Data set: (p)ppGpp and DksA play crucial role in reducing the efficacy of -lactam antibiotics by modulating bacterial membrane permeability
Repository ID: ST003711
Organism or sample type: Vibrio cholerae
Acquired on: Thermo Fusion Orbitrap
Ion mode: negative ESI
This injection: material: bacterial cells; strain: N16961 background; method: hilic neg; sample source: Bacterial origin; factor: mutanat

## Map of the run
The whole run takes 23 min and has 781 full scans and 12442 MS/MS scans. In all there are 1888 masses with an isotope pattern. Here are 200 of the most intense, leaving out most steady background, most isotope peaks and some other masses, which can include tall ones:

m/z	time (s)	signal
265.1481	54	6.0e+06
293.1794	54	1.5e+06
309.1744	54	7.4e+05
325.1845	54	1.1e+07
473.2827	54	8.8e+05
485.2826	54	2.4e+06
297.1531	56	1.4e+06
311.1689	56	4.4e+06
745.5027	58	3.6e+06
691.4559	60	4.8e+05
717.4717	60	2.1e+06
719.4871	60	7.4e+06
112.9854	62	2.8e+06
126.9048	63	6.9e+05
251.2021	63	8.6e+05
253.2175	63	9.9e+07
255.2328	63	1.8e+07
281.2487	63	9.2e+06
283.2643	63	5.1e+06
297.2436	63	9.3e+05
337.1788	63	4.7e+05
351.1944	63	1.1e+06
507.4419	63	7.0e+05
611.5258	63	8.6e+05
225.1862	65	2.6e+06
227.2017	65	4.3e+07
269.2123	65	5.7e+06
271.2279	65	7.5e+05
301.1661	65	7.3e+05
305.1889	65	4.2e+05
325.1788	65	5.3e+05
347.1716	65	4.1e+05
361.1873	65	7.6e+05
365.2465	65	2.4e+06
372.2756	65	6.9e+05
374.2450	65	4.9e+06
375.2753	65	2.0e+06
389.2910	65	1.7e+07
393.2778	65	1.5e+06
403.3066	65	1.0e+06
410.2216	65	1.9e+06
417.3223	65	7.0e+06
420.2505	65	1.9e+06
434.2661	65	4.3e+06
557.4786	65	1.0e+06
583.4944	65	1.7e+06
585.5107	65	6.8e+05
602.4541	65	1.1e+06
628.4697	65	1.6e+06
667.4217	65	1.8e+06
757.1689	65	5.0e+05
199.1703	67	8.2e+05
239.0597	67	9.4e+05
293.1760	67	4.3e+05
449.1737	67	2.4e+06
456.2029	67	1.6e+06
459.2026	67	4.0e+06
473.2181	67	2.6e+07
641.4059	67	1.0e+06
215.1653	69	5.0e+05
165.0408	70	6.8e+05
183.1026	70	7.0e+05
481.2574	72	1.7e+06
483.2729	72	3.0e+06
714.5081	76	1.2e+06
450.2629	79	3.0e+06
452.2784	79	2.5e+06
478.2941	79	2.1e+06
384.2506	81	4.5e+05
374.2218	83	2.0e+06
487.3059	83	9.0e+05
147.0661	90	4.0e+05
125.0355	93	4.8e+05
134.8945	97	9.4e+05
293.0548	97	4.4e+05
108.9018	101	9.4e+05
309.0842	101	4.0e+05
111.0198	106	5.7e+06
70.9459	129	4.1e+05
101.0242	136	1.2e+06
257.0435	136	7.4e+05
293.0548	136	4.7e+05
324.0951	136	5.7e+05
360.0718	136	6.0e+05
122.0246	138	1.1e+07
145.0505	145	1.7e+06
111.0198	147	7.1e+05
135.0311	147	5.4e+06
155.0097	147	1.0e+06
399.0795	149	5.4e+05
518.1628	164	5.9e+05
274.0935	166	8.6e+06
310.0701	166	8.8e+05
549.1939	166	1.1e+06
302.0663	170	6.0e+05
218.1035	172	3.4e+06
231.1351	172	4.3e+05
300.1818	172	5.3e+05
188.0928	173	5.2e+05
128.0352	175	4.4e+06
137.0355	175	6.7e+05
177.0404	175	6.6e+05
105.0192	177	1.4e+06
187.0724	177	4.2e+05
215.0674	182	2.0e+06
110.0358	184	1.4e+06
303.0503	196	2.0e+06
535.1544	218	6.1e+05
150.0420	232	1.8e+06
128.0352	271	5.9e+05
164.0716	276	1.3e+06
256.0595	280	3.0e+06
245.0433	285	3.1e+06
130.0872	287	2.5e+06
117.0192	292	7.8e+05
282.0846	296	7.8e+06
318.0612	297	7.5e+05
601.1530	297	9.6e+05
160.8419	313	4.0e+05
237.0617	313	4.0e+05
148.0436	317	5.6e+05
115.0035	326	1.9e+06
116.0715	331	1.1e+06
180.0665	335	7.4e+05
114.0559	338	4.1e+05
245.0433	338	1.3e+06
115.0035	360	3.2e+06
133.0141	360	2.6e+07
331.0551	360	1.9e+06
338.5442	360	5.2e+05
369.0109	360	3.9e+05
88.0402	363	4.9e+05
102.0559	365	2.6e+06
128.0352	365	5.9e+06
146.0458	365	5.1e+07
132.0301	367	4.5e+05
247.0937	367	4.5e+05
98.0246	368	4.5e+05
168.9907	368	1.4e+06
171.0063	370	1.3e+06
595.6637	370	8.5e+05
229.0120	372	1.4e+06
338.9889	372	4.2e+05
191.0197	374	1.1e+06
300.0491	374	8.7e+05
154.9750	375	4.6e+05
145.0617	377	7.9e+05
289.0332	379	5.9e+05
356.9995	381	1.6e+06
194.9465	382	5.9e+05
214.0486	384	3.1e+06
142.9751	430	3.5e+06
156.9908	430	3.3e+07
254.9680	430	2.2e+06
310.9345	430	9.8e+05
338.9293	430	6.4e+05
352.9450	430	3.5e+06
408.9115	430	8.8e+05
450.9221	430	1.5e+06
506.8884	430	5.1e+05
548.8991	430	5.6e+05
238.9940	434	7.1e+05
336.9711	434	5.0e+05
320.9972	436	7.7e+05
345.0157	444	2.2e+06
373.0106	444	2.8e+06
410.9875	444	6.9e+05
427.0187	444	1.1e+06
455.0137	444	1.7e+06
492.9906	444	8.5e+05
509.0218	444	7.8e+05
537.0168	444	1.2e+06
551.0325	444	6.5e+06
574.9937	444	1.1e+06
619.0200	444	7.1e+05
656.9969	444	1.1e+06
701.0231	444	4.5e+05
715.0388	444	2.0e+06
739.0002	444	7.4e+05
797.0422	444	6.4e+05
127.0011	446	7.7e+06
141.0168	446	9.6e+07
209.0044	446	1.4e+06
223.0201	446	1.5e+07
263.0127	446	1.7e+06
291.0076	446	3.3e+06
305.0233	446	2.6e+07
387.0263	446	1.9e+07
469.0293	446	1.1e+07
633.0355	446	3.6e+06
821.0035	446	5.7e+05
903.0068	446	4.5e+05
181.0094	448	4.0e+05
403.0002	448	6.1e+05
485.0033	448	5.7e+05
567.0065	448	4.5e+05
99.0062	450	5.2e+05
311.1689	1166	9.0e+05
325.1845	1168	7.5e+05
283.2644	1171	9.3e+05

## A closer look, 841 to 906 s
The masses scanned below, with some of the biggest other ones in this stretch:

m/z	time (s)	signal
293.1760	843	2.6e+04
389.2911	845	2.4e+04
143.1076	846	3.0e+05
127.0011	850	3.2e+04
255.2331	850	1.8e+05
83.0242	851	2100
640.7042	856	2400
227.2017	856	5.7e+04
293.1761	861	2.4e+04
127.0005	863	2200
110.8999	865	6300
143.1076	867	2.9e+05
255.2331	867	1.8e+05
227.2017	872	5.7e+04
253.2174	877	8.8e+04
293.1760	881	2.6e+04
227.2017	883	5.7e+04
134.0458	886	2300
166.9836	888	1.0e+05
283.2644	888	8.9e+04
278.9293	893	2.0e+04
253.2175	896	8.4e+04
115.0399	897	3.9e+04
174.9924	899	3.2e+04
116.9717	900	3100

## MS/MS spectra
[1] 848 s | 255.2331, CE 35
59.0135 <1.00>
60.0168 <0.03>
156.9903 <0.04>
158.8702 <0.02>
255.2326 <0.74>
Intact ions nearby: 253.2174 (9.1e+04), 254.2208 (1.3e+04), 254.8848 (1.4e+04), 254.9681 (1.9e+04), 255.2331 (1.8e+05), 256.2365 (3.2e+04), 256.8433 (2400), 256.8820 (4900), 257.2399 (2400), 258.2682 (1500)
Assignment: C16H31O2-; most likely C16H32O2 as [M-H]-. No structure assigned. Class: Fatty Acyls.
Peak formulas, by exact mass: 255.2326 = precursor | 59.0135 = C2H3O2-

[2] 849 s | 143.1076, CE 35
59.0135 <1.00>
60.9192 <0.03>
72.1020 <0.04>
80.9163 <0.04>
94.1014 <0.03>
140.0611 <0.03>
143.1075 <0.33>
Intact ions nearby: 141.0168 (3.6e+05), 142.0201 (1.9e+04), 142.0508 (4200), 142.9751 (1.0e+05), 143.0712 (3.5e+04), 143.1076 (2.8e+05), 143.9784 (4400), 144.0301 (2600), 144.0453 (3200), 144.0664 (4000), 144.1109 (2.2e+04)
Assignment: C8H15O2-; most likely C8H16O2 as [M-H]-. No structure assigned.
Possible structures for C8H16O2 [M-H]- (probability): Hexyl acetate, CCCCCCOC(C)=O 19% | none of these 81%
Peak formulas, by exact mass: 143.1075 = precursor | 59.0135 = C2H3O2- (loss of C6H12)

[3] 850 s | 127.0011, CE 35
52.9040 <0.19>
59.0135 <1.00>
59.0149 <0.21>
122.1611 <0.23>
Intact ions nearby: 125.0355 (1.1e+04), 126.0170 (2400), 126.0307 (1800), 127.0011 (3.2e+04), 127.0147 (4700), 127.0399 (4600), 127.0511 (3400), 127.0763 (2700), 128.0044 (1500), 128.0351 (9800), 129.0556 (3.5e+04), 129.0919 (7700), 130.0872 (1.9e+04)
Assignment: The ion is C3H4NaO4-. Another ion of the same compound would help confirm this.
Peak formulas, by exact mass: 59.0135 = C2H3O2- (loss of CHNaO2)

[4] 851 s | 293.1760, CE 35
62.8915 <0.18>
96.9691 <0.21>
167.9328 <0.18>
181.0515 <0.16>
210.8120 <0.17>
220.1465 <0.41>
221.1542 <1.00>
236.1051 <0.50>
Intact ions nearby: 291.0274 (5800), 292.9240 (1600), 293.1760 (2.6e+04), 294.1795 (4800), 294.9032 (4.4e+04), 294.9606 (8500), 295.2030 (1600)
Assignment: The ion is C17H25O4-.
Peak formulas, by exact mass: 236.1051 = C13H16O4-• | 221.1542 = C14H21O2- (loss of C3H4O2) | 220.1465 = C14H20O2-•

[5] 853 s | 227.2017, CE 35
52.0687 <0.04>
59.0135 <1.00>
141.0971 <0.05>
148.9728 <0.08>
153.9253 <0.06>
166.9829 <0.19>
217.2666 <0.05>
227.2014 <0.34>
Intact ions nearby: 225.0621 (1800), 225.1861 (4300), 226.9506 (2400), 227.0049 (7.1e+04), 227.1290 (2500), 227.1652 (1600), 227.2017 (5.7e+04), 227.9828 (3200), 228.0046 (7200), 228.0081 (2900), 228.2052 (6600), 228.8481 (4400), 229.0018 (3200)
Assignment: C14H27O2-; most likely C14H28O2 as [M-H]-. No structure assigned. Class: Fatty Acyls.
Possible structures for C14H28O2 [M-H]- (probability): Dodecyl acetate, CCCCCCCCCCCCOC(C)=O 11% | Myristic acid, CCCCCCCCCCCCCC(=O)O 10% | none of these 79%
Peak formulas, by exact mass: 227.2014 = precursor | 59.0135 = C2H3O2-

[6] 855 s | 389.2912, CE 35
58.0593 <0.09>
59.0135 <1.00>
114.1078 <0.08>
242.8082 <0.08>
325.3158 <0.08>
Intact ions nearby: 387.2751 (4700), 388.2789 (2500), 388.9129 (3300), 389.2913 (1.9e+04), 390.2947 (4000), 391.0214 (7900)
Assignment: The ion is C21H41O6-.
Peak formulas, by exact mass: 59.0135 = C2H3O2-

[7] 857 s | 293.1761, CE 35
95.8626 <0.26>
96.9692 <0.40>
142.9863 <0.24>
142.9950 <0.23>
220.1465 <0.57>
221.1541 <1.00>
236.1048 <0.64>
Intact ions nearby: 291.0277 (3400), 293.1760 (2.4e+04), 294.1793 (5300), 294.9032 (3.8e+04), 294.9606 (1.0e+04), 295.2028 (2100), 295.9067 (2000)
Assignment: The ion is C17H25O4-.
Peak formulas, by exact mass: 236.1048 = C13H16O4-• | 221.1541 = C14H21O2- (loss of C3H4O2) | 220.1465 = C14H20O2-•

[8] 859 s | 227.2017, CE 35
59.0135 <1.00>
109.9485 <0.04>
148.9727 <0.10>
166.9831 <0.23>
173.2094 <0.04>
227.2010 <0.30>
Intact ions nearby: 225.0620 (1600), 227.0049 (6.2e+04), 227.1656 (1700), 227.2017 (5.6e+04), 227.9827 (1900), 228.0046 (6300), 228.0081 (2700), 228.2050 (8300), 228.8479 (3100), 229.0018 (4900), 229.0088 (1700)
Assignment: C14H27O2-; most likely C14H28O2 as [M-H]-. No structure assigned. Class: Fatty Acyls.
Possible structures for C14H28O2 [M-H]- (probability): Dodecyl acetate, CCCCCCCCCCCCOC(C)=O 11% | Myristic acid, CCCCCCCCCCCCCC(=O)O 10% | none of these 79%
Peak formulas, by exact mass: 227.2010 = precursor | 59.0135 = C2H3O2-

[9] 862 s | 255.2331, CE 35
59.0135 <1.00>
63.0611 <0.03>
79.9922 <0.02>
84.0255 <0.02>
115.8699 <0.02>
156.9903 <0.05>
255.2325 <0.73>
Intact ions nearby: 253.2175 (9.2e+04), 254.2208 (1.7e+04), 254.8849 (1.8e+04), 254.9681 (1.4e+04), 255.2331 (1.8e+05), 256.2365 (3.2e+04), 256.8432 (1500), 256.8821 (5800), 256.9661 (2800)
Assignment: C16H31O2-; most likely C16H32O2 as [M-H]-. No structure assigned.
Possible structures for C16H32O2 [M-H]- (probability): Tetradecyl acetate, CCCCCCCCCCCCCCOC(C)=O 14% | tetradecan-2-yl acetate, CCCCCCCCCCCCC(C)OC(C)=O 3% | none of these 83%
Peak formulas, by exact mass: 255.2325 = precursor | 59.0135 = C2H3O2-

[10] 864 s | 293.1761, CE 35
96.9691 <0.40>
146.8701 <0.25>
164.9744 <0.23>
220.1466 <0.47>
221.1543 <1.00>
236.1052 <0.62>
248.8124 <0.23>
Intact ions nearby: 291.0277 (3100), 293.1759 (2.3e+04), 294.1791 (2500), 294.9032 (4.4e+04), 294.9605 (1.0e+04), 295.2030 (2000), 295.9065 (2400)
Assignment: The ion is C17H25O4-.
Peak formulas, by exact mass: 236.1052 = C13H16O4-• | 221.1543 = C14H21O2- (loss of C3H4O2) | 220.1466 = C14H20O2-•

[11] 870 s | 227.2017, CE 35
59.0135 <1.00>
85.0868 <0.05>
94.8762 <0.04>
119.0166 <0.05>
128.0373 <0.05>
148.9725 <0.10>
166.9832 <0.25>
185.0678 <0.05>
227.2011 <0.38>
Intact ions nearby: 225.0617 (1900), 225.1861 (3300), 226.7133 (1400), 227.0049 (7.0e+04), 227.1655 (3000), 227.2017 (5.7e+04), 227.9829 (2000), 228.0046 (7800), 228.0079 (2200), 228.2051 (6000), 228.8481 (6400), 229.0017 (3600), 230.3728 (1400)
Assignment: C14H27O2-; most likely C14H28O2 as [M-H]-. No structure assigned. Class: Fatty Acyls.
Possible structures for C14H28O2 [M-H]- (probability): Dodecyl acetate, CCCCCCCCCCCCOC(C)=O 11% | Myristic acid, CCCCCCCCCCCCCC(=O)O 10% | none of these 79%
Peak formulas, by exact mass: 227.2011 = precursor | 59.0135 = C2H3O2-

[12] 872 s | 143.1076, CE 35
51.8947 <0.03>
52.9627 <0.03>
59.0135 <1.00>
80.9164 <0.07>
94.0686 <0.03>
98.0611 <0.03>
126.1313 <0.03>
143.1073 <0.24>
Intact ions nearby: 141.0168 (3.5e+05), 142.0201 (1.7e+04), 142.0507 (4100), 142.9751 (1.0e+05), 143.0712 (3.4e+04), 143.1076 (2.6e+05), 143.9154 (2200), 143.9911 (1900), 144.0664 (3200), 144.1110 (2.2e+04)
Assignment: C8H15O2-; most likely C8H16O2 as [M-H]-. No structure assigned.
Possible structures for C8H16O2 [M-H]- (probability): Hexyl acetate, CCCCCCOC(C)=O 25% | none of these 75%
Peak formulas, by exact mass: 143.1073 = precursor | 59.0135 = C2H3O2- (loss of C6H12)

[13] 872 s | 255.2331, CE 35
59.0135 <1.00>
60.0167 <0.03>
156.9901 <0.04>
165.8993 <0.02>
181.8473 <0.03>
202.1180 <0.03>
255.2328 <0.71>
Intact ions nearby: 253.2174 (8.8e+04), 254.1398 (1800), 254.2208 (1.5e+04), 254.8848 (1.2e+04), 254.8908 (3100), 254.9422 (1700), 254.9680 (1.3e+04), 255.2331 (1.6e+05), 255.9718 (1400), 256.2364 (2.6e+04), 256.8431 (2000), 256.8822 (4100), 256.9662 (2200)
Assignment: C16H31O2-; most likely C16H32O2 as [M-H]-. No structure assigned. Class: Fatty Acyls.
Peak formulas, by exact mass: 255.2328 = precursor | 59.0135 = C2H3O2-

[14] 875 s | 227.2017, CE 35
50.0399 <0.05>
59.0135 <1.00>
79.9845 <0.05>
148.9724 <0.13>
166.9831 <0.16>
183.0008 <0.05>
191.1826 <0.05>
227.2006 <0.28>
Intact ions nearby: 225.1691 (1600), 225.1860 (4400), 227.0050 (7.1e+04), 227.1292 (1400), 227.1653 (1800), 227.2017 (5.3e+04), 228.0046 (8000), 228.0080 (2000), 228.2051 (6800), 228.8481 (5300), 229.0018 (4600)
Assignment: C14H27O2-; most likely C14H28O2 as [M-H]-. No structure assigned. Class: Fatty Acyls.
Possible structures for C14H28O2 [M-H]- (probability): Dodecyl acetate, CCCCCCCCCCCCOC(C)=O 11% | Myristic acid, CCCCCCCCCCCCCC(=O)O 10% | none of these 79%
Peak formulas, by exact mass: 227.2006 = precursor | 59.0135 = C2H3O2-

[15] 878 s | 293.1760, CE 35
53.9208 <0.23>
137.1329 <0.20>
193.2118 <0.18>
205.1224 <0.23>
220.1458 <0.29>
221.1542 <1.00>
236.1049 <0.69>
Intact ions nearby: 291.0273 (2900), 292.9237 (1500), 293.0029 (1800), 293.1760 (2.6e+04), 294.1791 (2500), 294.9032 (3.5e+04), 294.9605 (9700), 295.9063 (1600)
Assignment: The ion is C17H25O4-.
Peak formulas, by exact mass: 236.1049 = C13H16O4-• | 221.1542 = C14H21O2- (loss of C3H4O2) | 220.1458 = C14H20O2-• | 205.1224 = C13H17O2- (loss of C4H8O2) | 137.1329 = C10H17-

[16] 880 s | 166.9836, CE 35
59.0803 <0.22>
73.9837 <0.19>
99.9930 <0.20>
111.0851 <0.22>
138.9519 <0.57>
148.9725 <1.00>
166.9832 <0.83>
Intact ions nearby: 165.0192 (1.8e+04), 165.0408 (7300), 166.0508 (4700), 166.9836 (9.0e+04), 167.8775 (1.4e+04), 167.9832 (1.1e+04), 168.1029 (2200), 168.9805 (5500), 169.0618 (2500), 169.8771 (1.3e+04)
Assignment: Reads as inorganic or metal-containing ion.

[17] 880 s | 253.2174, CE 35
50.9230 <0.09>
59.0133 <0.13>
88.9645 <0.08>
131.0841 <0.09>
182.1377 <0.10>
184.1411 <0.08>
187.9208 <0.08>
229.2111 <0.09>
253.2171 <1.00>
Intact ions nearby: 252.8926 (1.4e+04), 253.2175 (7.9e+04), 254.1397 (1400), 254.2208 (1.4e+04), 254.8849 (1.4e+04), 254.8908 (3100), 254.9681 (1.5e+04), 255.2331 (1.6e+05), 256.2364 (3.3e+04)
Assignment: Best ion formula, uncertain: C16H29O2-.

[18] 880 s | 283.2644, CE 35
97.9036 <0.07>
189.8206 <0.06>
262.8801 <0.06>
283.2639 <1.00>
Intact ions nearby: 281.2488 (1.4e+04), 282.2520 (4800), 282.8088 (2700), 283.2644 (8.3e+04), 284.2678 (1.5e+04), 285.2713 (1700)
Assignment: Best ion formula, uncertain: C18H35O2-.

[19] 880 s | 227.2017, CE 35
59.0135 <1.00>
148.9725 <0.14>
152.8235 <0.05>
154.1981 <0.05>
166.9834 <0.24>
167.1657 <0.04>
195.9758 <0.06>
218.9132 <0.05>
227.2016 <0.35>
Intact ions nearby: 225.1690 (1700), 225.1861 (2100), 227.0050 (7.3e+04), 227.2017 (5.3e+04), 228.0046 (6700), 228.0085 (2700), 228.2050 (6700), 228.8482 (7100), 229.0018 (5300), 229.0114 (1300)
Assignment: C14H27O2-; most likely C14H28O2 as [M-H]-. No structure assigned. Class: Fatty Acyls.
Possible structures for C14H28O2 [M-H]- (probability): Dodecyl acetate, CCCCCCCCCCCCOC(C)=O 11% | Myristic acid, CCCCCCCCCCCCCC(=O)O 10% | none of these 79%
Peak formulas, by exact mass: 227.2016 = precursor | 59.0135 = C2H3O2-

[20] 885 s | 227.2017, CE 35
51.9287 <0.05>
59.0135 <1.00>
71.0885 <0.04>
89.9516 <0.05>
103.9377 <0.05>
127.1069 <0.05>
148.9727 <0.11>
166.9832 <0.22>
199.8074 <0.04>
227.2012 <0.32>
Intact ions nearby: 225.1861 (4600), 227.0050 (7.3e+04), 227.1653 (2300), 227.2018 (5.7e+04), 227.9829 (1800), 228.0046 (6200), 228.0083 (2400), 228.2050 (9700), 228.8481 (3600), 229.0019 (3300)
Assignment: C14H27O2-; most likely C14H28O2 as [M-H]-. No structure assigned. Class: Fatty Acyls.
Possible structures for C14H28O2 [M-H]- (probability): Dodecyl acetate, CCCCCCCCCCCCOC(C)=O 11% | Myristic acid, CCCCCCCCCCCCCC(=O)O 10% | none of these 79%
Peak formulas, by exact mass: 227.2012 = precursor | 59.0135 = C2H3O2-

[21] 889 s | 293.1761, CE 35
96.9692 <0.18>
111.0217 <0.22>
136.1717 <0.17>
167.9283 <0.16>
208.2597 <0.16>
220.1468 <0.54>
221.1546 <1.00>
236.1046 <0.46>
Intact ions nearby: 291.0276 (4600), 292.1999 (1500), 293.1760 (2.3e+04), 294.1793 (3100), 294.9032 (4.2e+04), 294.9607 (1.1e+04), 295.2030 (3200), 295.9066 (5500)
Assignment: The ion is C17H25O4-.
Peak formulas, by exact mass: 236.1046 = C13H16O4-• | 221.1546 = C14H21O2- (loss of C3H4O2) | 220.1468 = C14H20O2-•

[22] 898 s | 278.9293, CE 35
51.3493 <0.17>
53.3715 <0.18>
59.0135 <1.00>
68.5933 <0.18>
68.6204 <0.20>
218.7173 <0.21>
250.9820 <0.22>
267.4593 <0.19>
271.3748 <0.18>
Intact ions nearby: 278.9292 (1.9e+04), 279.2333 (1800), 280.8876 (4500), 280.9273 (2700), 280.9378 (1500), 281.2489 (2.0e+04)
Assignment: Likely salt cluster ion: C4H6O8ClNaK-. This scan alone may not settle the call.

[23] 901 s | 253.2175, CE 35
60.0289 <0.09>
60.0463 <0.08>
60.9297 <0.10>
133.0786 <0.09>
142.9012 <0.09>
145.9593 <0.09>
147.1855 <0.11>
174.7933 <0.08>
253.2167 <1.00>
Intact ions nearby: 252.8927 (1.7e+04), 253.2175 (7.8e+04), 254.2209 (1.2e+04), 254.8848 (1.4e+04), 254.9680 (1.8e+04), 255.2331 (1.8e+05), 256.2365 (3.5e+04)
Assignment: Best ion formula, uncertain: C16H29O2-.

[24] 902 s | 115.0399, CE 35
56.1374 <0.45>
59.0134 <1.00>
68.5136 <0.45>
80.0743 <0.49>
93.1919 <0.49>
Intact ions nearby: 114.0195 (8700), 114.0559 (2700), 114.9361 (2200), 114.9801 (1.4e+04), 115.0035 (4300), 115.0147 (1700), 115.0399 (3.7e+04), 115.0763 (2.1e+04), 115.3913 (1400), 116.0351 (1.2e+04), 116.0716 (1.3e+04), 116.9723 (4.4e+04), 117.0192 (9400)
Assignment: The ion is C5H7O3-. This scan alone may not settle the call. Some main peaks are unassigned, so the spectrum may be mixed. The spectrum may be mixed.

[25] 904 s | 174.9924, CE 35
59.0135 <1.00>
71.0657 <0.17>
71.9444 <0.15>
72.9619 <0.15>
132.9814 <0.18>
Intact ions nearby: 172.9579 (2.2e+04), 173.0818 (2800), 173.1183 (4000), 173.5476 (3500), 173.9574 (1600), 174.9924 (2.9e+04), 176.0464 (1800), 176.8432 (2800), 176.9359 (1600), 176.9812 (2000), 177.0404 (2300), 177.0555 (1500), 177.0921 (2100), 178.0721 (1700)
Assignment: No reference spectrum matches. Formula: undetermined. Neutral losses: C2H2O to 132.9814.

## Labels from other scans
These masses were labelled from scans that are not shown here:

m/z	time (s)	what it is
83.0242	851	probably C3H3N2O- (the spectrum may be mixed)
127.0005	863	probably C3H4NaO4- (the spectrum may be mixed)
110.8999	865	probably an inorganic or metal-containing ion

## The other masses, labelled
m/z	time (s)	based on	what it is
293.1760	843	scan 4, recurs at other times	C17H25O4- (perhaps background, or a peak's tail)
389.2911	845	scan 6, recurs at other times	C21H41O6- (perhaps background, or a peak's tail)
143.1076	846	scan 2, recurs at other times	probably C8H16O2 [M-H]- (perhaps background, or a peak's tail)
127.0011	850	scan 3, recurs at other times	probably C3H4NaO4- (perhaps background, or a peak's tail)
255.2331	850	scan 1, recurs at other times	probably C16H32O2 [M-H]- (perhaps background, or a peak's tail)
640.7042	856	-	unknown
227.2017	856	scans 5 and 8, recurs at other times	probably C14H28O2 [M-H]- (perhaps background, or a peak's tail)
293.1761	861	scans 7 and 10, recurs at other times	C17H25O4- (perhaps background, or a peak's tail)
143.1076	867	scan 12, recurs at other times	probably C8H16O2 [M-H]- (perhaps background, or a peak's tail)
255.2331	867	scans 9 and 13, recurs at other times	probably C16H32O2 [M-H]- (perhaps background, or a peak's tail)
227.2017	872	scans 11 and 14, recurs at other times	probably C14H28O2 [M-H]- (perhaps background, or a peak's tail)
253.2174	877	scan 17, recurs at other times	tentatively C16H29O2- (perhaps background, or a peak's tail)
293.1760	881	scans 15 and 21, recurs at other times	C17H25O4- (perhaps background, or a peak's tail)
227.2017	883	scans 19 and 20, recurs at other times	probably C14H28O2 [M-H]- (perhaps background, or a peak's tail)
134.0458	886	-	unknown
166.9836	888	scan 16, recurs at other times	probably an inorganic or metal-containing ion (perhaps background, or a peak's tail)
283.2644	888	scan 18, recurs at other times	tentatively C18H35O2- (perhaps background, or a peak's tail)
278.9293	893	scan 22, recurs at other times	probably a salt cluster ion (perhaps background, or a peak's tail)
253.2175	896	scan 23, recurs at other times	tentatively C16H29O2- (perhaps background, or a peak's tail)
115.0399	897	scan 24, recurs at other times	probably C5H7O3- (the spectrum may be mixed) (perhaps background, or a peak's tail)
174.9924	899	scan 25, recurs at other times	unknown (perhaps background, or a peak's tail)
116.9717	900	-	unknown